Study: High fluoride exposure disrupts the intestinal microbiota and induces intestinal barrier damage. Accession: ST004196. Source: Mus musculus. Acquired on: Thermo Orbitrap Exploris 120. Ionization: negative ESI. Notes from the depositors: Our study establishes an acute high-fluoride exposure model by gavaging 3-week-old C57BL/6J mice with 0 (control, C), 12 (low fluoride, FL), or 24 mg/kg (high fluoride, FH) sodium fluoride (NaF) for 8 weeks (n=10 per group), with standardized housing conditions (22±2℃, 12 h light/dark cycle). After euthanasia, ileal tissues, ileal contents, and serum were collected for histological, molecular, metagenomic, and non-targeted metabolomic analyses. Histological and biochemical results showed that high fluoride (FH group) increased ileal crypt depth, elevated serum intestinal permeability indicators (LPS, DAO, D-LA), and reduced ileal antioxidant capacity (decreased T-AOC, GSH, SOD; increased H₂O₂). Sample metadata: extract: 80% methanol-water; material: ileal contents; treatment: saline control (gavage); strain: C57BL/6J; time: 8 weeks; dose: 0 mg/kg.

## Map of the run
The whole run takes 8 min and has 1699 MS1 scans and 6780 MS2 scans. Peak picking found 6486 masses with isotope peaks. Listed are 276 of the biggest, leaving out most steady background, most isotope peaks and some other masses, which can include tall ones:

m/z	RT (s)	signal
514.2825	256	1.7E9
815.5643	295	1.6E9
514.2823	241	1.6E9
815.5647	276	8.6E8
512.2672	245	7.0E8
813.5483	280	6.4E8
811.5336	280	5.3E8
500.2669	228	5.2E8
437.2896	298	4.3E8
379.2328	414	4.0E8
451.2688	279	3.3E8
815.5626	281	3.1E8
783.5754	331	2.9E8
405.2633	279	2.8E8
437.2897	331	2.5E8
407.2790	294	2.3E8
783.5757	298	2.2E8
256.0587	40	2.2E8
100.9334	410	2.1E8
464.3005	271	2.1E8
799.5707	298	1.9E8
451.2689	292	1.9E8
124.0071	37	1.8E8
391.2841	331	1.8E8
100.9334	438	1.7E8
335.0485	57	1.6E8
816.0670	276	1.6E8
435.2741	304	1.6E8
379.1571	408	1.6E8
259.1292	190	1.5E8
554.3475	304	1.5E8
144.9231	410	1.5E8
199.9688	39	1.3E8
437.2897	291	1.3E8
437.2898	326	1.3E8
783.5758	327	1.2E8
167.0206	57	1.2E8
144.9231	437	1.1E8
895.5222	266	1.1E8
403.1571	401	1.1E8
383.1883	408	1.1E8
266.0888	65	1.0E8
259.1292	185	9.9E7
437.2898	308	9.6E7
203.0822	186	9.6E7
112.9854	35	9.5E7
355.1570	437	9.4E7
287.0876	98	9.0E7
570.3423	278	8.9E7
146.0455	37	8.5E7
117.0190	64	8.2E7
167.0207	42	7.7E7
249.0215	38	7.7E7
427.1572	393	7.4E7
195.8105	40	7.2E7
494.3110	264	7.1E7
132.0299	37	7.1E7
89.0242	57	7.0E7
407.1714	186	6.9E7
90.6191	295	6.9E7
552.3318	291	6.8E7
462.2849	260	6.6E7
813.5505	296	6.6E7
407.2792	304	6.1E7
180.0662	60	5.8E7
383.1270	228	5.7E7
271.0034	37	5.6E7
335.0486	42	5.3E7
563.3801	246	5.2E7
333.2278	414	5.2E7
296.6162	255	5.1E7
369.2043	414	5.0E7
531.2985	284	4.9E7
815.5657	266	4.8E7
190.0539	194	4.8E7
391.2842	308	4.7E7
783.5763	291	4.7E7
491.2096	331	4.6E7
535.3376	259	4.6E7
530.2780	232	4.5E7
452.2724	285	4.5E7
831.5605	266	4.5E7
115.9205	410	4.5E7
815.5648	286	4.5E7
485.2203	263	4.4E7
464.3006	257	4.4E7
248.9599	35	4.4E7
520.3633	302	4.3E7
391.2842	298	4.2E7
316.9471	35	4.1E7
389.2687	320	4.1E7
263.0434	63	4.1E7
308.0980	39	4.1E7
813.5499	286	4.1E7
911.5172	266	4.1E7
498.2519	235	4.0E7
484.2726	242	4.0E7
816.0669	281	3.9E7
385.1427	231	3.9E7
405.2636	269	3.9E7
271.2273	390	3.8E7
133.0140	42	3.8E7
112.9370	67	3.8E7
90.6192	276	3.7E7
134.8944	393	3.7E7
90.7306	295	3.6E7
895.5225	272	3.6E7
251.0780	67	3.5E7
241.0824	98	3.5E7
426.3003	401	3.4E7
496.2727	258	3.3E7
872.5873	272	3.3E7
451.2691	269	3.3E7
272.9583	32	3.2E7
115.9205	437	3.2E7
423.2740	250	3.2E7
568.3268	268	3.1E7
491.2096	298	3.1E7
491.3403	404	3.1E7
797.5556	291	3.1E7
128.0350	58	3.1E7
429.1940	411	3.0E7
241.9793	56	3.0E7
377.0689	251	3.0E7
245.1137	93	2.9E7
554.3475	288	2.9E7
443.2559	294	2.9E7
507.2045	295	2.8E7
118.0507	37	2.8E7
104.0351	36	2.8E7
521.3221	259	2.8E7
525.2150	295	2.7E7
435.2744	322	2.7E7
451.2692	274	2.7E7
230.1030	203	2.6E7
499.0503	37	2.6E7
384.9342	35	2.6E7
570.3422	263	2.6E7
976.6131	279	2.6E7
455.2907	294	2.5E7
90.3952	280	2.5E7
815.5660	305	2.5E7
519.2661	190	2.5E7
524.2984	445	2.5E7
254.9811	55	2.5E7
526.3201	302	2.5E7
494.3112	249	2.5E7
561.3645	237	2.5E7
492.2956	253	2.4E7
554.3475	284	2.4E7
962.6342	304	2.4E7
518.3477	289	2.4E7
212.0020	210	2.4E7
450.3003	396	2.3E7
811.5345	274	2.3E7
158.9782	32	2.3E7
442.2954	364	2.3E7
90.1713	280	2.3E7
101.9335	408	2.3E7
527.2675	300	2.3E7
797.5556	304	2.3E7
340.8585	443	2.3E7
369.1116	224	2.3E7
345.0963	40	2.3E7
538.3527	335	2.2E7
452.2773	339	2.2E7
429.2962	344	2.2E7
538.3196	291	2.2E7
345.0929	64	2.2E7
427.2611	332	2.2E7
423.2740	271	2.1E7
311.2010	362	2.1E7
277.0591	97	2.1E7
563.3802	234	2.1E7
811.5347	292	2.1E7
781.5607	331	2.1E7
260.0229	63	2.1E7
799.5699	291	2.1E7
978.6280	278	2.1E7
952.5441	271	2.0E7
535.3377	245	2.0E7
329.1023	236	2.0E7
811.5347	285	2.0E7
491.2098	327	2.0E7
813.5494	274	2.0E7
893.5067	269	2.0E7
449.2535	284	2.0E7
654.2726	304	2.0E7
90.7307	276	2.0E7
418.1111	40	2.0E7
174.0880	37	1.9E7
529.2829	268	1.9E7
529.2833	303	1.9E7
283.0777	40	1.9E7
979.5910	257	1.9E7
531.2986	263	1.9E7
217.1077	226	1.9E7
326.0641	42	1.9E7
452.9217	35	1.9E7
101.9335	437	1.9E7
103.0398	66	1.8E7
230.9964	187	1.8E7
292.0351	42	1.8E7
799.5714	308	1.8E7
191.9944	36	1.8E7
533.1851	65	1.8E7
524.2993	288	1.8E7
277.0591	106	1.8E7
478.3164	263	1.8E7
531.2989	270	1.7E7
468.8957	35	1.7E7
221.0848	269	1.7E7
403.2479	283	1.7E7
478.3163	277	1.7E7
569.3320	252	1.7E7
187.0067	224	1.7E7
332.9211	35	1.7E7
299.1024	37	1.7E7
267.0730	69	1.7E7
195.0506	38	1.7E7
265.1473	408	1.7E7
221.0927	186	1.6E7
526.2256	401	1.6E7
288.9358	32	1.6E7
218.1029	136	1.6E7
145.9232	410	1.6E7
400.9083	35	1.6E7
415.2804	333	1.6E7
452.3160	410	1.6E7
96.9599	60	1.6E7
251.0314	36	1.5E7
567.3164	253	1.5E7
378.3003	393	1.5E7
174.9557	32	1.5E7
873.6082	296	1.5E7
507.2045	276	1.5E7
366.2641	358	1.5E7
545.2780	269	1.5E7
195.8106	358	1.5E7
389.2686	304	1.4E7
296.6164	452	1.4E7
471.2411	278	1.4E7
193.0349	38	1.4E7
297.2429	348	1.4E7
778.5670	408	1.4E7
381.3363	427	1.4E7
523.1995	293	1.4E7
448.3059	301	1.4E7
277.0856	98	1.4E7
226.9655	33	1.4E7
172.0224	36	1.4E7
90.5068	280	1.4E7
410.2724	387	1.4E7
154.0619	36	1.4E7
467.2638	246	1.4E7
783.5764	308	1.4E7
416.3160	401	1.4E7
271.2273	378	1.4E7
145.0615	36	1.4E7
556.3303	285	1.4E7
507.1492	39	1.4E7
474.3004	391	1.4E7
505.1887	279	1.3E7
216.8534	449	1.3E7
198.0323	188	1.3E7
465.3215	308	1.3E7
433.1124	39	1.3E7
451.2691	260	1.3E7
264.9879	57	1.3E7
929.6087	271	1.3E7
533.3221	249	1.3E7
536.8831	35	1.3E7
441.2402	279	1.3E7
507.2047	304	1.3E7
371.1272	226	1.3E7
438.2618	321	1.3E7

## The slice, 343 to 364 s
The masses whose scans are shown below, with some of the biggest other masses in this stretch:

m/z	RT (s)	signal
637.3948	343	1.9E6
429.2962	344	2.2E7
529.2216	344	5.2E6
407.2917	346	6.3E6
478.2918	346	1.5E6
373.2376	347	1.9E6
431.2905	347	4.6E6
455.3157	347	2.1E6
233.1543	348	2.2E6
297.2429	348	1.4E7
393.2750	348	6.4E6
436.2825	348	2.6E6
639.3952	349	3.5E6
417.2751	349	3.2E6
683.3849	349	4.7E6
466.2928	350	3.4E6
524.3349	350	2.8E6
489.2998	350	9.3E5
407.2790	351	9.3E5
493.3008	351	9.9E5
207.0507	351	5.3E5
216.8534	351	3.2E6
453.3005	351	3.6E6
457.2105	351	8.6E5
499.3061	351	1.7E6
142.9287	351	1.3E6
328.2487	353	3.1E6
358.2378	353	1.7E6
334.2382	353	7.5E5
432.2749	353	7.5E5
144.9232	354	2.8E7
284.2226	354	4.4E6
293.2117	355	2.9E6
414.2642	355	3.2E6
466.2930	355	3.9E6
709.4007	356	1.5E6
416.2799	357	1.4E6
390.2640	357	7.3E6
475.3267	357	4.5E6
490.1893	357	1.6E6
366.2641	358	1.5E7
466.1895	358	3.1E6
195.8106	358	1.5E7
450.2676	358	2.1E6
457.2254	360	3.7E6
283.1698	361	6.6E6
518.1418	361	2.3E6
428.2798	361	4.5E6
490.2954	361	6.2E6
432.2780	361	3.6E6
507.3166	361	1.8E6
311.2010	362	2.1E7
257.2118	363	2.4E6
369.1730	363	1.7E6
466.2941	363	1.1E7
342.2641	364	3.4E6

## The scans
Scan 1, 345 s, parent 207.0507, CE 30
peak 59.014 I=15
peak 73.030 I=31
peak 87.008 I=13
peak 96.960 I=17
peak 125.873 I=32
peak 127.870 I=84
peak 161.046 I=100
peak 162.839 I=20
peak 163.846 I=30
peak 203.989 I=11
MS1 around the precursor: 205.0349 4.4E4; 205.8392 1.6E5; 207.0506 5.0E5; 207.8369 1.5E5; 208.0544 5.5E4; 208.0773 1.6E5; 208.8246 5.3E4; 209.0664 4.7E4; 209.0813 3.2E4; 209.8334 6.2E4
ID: Composition C7H11O7-; not identified further. Some main peaks are unassigned, so the spectrum may be mixed.

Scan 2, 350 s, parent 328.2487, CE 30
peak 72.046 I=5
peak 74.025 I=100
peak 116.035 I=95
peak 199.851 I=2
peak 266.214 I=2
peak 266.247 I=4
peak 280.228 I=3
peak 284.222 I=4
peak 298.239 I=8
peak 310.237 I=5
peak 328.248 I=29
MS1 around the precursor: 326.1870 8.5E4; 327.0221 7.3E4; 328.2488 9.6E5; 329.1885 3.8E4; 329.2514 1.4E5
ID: [M-H]- of C18H35NO4; probably 3-hydroxyhexadecanoyl glycine, CCCCCCCCCCCCCC(O)CC(=O)NCC(=O)O or a near isomer. (p = 0.84). Class: Carboxylic acids and derivatives.
Fragment ions:
- 72.046 = C3H6NO-
- 74.025 = C2H4NO2-
- 116.035 = C4H6NO3-
- 284.222 = C16H30NO3- (C2H4O lost)
- 298.239 = C17H32NO3- (CH2O lost)
- 328.248 = C18H34NO4- precursor

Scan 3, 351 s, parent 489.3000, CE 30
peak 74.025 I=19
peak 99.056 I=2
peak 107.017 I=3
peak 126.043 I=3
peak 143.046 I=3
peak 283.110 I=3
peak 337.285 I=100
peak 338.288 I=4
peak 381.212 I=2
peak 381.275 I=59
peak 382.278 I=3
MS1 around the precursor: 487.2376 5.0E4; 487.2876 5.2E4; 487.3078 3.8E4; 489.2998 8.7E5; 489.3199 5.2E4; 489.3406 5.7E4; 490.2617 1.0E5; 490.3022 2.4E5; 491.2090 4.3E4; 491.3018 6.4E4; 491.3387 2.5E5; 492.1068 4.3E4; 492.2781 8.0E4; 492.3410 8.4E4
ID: Tentative formulas, best first: C24H45N2O6S- 0.19.

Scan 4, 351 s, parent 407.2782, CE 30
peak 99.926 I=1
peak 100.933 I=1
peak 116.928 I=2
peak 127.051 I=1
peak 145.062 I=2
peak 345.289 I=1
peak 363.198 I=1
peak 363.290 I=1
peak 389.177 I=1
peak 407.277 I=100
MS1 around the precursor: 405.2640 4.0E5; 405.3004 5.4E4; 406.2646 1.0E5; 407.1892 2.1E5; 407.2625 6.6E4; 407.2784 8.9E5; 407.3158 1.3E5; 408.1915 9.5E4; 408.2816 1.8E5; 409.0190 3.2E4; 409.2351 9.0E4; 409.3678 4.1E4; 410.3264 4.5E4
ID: Unknown.

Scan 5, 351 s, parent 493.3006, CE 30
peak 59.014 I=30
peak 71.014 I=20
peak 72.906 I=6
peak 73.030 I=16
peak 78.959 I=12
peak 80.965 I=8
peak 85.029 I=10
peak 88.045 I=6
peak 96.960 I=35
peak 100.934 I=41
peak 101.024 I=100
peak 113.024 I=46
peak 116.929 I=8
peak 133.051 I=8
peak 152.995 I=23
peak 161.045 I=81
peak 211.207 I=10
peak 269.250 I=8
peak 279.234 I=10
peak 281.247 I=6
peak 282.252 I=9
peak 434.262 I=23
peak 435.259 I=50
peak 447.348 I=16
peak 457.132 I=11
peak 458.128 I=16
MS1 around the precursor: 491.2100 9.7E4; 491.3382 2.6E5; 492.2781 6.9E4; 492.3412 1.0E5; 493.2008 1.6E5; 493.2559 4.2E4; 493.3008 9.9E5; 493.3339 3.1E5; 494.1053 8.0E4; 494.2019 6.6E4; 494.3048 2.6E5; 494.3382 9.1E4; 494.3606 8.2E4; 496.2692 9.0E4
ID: Likely formula C24H46O10 ([M-H]-, ion C24H45O10-). (p = 0.70).
Fragment ions:
- 59.014 = C2H3O2-
- 71.014 = C3H3O2-
- 73.030 = C3H5O2-
- 85.029 = C4H5O2-
- 101.024 = C4H5O3-
- 113.024 = C5H5O3-
- 133.051 = C5H9O4-
- 161.045 = C6H9O5-
- 211.207 = C14H27O-
- 281.247 = C18H33O2-
- 435.259 = C21H39O9- (C3H6O lost)

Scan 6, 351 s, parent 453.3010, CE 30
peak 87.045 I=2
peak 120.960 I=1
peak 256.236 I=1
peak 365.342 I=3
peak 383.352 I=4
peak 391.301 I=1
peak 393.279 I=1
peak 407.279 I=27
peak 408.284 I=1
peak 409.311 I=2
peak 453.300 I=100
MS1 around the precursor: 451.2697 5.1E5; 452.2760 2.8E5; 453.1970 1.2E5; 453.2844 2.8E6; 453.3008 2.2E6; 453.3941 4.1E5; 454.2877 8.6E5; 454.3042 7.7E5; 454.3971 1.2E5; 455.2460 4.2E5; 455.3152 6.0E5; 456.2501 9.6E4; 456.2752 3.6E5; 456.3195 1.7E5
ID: Likely formula C29H42O4 ([M-H]-, ion C29H41O4-). The spectrum may be mixed.

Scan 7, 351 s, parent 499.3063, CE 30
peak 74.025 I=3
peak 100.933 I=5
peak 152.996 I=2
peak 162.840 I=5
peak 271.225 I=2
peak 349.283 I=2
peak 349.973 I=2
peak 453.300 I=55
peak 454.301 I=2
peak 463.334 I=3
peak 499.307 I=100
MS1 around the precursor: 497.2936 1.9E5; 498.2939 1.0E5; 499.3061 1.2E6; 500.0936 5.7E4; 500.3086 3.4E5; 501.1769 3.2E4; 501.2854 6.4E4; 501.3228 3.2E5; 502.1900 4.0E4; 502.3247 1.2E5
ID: Elutes with scan 6, and together they fit one molecule, C29H42O4, as [M-H]- there and [M+HCOO]- here. That would make the ion C30H43O6-.
Fragment ions:
- 453.300 = C29H41O4- (CH2O2 lost)
- 499.307 = C30H43O6- precursor

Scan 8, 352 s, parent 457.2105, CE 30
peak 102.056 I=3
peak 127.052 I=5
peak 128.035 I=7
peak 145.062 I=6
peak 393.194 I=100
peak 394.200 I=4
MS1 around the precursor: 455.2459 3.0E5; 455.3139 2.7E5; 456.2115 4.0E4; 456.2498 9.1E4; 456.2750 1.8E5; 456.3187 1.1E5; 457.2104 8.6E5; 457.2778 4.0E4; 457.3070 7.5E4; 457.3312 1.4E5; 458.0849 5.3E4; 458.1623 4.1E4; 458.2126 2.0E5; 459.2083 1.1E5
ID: Neutral losses: CH2O2 + H2O to 393.194. Tentative formulas, best first: C21H34N2O7P- 0.16.

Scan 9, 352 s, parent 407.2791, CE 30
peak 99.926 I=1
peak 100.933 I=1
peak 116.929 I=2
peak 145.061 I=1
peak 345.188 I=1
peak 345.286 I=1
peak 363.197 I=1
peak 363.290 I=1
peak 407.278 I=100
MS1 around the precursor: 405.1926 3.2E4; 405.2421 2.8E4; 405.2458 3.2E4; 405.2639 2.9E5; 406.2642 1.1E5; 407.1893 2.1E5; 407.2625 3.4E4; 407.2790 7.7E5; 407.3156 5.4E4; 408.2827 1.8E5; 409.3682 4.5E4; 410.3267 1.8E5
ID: Likely formula C24H40O5 ([M-H]-, ion C24H39O5-).

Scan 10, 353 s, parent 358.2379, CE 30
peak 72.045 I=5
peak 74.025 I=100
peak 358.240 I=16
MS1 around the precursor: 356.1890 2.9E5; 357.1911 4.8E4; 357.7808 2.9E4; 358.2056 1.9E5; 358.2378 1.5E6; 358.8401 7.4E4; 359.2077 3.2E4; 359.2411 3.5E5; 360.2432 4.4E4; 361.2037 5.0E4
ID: Tentative composition C22H32NO3-. (p = 0.54).
Fragment ions:
- 72.045 = C3H6NO-
- 74.025 = C2H4NO2-
- 358.240 = C22H32NO3- precursor

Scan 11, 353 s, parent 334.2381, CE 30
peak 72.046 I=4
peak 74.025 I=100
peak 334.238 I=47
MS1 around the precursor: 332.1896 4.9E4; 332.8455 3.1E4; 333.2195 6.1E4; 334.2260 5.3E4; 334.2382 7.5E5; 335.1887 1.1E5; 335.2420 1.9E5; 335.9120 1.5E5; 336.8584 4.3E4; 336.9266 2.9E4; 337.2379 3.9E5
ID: Tentatively the lipid FA 18:3 amide of glycine (C20H33NO3, [M-H]-). (p = 0.54).
Fragment ions:
- 72.046 = C3H6NO-
- 74.025 = C2H4NO2-
- 334.238 = C20H32NO3- precursor

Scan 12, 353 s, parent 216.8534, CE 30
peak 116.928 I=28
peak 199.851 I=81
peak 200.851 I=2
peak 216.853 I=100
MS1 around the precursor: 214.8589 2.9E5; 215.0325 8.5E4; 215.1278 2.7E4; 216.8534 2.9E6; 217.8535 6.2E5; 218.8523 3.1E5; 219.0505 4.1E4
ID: Reads as inorganic or metal-containing ion. (p = 0.80)

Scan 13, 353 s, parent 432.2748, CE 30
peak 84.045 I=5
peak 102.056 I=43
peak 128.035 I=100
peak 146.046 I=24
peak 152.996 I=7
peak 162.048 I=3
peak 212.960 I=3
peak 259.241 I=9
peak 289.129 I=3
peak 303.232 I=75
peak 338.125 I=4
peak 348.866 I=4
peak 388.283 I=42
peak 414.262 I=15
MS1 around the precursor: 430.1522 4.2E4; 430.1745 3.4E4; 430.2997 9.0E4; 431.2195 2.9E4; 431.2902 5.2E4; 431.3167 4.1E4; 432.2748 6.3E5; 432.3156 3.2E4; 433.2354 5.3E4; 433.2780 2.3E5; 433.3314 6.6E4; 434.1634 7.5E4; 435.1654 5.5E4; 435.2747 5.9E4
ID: Neutral losses: C5H7NO3 to 303.232. Tentative formulas, best first: C25H38NO5- 0.93. The first would be C25H39NO5 as [M-H]-. Assuming C25H38NO5-: assigned product ions: 303.232 C20H31O2-, 146.046 C5H8NO4-, 128.035 C5H6NO3-, 102.056 C4H8NO2-, 84.045 C4H6NO-.

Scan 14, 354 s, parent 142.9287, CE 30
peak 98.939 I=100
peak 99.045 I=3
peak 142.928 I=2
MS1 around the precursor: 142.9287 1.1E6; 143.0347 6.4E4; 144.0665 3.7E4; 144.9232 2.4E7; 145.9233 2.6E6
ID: Reads as inorganic or metal-containing ion. (p = 0.80)

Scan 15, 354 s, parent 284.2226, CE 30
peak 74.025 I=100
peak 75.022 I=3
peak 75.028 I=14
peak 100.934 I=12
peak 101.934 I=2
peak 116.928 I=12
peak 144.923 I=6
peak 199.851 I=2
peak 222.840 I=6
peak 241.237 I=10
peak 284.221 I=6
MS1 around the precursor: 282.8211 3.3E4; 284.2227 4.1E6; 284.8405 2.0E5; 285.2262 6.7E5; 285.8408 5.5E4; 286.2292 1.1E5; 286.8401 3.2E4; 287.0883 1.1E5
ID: Tentative formulas, best first: C16H30NO3- 0.43.

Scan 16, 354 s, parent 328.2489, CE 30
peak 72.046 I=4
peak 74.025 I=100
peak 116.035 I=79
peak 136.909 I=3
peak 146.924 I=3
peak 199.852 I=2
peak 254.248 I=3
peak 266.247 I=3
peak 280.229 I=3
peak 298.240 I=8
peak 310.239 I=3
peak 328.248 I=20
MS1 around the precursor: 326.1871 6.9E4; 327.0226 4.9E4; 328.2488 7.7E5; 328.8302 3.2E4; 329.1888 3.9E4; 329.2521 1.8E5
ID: [M-H]- of C18H35NO4; probably 3-hydroxyhexadecanoyl glycine, CCCCCCCCCCCCCC(O)CC(=O)NCC(=O)O or a near isomer. (p = 0.85). Class: Carboxylic acids and derivatives.
Fragment ions:
- 74.025 = C2H4NO2-
- 116.035 = C4H6NO3-
- 328.248 = C18H34NO4- precursor

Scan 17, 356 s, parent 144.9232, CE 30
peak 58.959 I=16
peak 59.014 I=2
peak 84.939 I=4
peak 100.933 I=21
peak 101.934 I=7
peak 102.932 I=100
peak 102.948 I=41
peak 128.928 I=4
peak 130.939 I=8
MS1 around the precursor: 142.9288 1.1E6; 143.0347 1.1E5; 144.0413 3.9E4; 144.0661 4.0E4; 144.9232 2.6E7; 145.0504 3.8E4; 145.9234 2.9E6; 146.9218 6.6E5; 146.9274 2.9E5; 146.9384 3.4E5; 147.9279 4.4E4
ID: Reads as inorganic or metal-containing ion. (p = 0.80)

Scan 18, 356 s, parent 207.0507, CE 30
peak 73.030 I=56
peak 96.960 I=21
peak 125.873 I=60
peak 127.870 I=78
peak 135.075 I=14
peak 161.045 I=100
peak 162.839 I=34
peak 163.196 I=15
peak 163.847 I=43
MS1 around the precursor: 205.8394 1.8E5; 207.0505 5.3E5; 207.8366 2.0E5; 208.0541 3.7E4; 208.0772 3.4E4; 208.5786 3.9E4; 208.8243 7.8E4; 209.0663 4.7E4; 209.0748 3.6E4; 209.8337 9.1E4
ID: Composition C7H11O7-; not identified further. Some main peaks are unassigned, so the spectrum may be mixed.

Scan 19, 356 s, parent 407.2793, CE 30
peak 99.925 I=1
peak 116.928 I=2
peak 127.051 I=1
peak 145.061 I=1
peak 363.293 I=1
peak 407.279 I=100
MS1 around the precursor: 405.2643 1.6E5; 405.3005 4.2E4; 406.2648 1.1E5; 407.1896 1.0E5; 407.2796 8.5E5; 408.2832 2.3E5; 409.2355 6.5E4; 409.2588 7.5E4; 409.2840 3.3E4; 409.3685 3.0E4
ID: Likely formula C24H40O5 ([M-H]-, ion C24H39O5-).

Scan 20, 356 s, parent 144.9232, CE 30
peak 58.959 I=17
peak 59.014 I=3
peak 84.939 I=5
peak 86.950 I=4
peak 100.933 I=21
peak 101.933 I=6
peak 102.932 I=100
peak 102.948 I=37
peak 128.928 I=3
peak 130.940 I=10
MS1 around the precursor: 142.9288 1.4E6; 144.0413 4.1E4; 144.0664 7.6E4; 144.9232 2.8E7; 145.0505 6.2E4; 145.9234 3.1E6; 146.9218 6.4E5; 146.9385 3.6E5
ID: Reads as inorganic or metal-containing ion. (p = 0.80)

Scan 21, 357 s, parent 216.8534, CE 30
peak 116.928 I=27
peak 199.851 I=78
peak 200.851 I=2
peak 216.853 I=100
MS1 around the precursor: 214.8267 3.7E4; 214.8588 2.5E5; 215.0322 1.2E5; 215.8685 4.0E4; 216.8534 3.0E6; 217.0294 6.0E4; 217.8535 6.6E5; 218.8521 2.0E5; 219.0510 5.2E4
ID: Reads as inorganic or metal-containing ion. (p = 0.80)

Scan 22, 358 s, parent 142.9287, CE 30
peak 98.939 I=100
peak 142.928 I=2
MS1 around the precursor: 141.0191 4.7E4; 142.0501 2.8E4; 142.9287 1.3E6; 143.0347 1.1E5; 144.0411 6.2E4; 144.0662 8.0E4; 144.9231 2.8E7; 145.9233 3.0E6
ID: Reads as inorganic or metal-containing ion. (p = 0.80)

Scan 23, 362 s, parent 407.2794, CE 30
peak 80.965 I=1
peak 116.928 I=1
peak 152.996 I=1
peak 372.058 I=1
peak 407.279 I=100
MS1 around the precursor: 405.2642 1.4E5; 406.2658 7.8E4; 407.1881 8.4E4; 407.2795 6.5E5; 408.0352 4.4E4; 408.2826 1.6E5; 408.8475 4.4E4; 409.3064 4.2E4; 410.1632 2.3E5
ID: Tentative composition C24H39O5-.

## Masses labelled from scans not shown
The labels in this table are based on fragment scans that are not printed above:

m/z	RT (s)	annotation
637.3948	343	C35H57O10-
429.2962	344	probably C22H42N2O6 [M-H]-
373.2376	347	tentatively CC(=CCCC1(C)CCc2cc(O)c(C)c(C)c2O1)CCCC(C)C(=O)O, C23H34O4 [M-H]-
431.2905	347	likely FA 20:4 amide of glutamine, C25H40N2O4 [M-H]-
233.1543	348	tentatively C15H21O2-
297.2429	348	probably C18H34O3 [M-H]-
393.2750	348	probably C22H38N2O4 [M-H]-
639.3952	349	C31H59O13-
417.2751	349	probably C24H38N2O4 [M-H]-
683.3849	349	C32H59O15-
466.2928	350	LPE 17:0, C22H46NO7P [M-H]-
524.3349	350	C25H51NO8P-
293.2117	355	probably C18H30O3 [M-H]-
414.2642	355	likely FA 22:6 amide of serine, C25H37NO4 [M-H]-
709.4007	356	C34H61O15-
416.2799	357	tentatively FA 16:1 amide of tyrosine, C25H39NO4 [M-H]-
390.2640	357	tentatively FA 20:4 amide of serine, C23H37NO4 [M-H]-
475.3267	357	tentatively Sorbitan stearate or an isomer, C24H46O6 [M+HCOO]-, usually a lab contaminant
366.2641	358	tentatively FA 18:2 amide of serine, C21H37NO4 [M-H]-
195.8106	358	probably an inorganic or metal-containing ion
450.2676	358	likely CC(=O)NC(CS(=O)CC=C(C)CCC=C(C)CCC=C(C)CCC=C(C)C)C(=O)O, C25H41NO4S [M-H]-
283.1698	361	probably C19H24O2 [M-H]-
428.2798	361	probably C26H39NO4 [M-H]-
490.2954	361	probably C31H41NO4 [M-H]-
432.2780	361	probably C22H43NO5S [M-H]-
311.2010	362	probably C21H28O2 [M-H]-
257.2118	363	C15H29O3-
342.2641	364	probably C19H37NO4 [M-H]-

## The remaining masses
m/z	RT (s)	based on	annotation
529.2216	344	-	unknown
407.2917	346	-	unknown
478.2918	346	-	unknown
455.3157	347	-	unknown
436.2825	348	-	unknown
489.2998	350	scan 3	unknown
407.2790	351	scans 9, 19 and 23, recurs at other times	probably C24H40O5 [M-H]- (perhaps background, or a peak's tail)
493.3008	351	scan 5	probably C24H46O10 [M-H]-
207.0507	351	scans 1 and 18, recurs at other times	probably C7H11O7- (the spectrum may be mixed) (perhaps background, or a peak's tail)
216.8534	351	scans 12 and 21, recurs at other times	probably an inorganic or metal-containing ion (perhaps background, or a peak's tail)
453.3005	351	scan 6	probably C29H42O4 [M-H]- (the spectrum may be mixed)
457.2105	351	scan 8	unknown
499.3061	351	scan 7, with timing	probably [M+HCOO]- of the molecule that gives 453.3005 (C29H42O4)
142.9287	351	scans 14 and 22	probably an inorganic or metal-containing ion
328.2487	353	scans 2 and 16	likely 3-hydroxyhexadecanoyl glycine or an isomer, C18H35NO4 [M-H]-
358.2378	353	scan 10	tentatively C22H32NO3-
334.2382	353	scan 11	tentatively FA 18:3 amide of glycine, C20H33NO3 [M-H]-
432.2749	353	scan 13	unknown
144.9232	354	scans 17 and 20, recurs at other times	probably an inorganic or metal-containing ion (perhaps background, or a peak's tail)
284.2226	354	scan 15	unknown
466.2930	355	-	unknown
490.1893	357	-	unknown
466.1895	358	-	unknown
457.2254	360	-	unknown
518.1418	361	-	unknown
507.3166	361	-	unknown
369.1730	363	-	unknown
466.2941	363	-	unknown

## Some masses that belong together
- At 351 s, 2 masses probably come from one molecule, C29H42O4: 453.3005 [M-H]- and 499.3061 [M+HCOO]-.